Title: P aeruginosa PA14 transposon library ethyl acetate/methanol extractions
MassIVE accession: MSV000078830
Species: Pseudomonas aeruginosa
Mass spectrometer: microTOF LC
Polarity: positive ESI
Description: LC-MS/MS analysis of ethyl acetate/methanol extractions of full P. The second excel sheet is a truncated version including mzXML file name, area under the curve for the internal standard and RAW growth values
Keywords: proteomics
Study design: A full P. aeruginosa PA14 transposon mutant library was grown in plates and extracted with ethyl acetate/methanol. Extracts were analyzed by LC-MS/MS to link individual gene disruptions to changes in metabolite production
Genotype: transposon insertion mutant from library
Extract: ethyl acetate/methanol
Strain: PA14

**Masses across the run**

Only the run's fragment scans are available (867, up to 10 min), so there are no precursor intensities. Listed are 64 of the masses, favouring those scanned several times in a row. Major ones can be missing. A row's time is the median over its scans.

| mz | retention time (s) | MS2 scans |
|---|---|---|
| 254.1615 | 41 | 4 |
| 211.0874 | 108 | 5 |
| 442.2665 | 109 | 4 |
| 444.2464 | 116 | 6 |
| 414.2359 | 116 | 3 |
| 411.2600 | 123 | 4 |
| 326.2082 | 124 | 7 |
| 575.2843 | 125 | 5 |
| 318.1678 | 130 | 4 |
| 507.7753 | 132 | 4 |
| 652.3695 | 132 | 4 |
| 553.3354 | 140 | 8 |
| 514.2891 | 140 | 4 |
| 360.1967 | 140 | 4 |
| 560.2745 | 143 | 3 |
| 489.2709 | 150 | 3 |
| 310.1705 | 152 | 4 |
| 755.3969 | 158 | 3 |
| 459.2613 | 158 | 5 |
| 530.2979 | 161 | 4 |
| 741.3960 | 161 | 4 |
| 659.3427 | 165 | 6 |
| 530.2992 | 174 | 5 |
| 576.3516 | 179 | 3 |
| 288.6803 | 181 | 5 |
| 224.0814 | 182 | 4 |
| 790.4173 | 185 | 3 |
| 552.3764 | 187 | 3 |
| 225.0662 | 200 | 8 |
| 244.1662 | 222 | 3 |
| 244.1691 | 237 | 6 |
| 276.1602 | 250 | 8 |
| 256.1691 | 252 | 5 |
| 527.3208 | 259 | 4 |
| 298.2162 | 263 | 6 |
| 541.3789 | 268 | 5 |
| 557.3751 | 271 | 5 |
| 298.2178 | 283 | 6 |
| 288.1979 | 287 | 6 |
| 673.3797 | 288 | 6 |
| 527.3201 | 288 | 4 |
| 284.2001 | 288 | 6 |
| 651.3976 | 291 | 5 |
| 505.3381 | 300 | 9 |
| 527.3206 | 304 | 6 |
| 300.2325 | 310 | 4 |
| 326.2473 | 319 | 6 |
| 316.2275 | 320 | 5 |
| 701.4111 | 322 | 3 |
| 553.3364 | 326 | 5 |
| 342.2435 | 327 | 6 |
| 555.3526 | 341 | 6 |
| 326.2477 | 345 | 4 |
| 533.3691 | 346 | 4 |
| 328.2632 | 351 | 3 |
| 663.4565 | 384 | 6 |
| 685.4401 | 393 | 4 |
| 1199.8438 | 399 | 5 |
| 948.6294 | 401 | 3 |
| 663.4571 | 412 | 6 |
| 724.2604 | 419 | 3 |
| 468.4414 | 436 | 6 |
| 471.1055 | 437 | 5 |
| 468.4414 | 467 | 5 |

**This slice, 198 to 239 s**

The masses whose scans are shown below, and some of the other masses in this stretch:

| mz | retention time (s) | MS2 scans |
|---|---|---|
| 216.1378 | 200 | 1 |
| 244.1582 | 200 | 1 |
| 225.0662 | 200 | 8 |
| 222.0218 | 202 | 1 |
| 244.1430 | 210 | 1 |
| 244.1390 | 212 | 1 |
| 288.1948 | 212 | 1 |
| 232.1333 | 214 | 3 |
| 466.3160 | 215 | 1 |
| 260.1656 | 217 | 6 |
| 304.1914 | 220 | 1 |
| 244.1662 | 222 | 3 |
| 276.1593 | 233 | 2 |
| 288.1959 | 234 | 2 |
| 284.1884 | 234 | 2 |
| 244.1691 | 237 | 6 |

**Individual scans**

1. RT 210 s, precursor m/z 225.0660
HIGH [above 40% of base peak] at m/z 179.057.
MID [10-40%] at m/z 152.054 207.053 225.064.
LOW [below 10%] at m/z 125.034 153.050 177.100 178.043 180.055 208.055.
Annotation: Best ion formula, uncertain: C13H9N2O2+. This scan alone may not settle the call.

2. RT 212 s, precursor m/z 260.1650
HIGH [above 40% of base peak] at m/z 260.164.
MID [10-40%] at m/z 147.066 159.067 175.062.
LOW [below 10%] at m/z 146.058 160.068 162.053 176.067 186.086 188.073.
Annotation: Reads as calcium adduct ion (CaC15H26N+). Estimated probability 0.70.

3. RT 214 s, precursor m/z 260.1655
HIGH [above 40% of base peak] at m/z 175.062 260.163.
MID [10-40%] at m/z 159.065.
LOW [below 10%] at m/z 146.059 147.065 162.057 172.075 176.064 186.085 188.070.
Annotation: Reads as calcium adduct ion (CaC15H26N+). Estimated probability 0.70.

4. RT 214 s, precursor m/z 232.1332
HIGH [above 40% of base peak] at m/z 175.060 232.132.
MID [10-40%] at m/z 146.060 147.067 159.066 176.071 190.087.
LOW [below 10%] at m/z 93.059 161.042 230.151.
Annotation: Best ion formula, uncertain: C14H18NO2+. This scan alone may not settle the call.

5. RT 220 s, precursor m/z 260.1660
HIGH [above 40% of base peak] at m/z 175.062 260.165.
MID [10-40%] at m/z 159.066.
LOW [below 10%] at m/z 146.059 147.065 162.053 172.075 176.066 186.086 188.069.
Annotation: Reads as calcium adduct ion (CaC15H26N+). Estimated probability 0.70.

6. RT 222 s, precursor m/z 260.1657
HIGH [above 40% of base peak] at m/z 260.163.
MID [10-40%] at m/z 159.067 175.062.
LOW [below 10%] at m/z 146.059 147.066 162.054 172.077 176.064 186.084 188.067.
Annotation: Reads as calcium adduct ion (CaC15H26N+). Estimated probability 0.70.

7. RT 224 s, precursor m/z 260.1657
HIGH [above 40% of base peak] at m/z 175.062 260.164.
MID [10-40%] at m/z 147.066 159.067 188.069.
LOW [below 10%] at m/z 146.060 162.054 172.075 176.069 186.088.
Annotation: Reads as calcium adduct ion (CaC15H26N+). Estimated probability 0.70.

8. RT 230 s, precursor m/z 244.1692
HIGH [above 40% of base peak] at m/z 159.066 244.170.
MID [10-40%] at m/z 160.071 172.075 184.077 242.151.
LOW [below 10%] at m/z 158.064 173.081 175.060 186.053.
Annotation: Best ion formula, uncertain: C16H22NO+. This scan alone may not settle the call. Estimated probability 0.75.
Candidates for C16H21NO [M+H]+, with the chance of each:
HHQ, CCCCCCCc1cc(=O)c2ccccc2[nH]1: 11%
2-(5-methylhexyl)-1H-quinolin-4-one, CC(C)CCCCc1cc(=O)c2ccccc2[nH]1: 5%
something else: 84%
Peak formulas, by exact mass:
244.170 = C16H22NO+ precursor
172.075 = C11H10NO+ (loss of C5H12)

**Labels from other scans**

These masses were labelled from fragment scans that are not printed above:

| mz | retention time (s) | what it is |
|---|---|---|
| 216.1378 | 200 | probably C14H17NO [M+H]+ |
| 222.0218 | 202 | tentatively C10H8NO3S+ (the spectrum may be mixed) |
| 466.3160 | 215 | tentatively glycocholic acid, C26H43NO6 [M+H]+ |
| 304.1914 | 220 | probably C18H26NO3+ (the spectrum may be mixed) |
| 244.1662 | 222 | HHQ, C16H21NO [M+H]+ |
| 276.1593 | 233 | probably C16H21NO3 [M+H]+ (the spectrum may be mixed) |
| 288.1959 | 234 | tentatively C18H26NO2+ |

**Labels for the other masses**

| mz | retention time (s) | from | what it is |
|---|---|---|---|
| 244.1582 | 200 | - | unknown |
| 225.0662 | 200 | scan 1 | tentatively C13H9N2O2+ |
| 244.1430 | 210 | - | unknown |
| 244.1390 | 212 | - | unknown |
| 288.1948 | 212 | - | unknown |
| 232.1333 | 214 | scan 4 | tentatively C14H18NO2+ |
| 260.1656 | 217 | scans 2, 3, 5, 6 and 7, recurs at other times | probably a calcium adduct ion (perhaps background, or a peak's tail) |
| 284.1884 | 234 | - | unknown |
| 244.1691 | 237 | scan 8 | tentatively C16H22NO+ |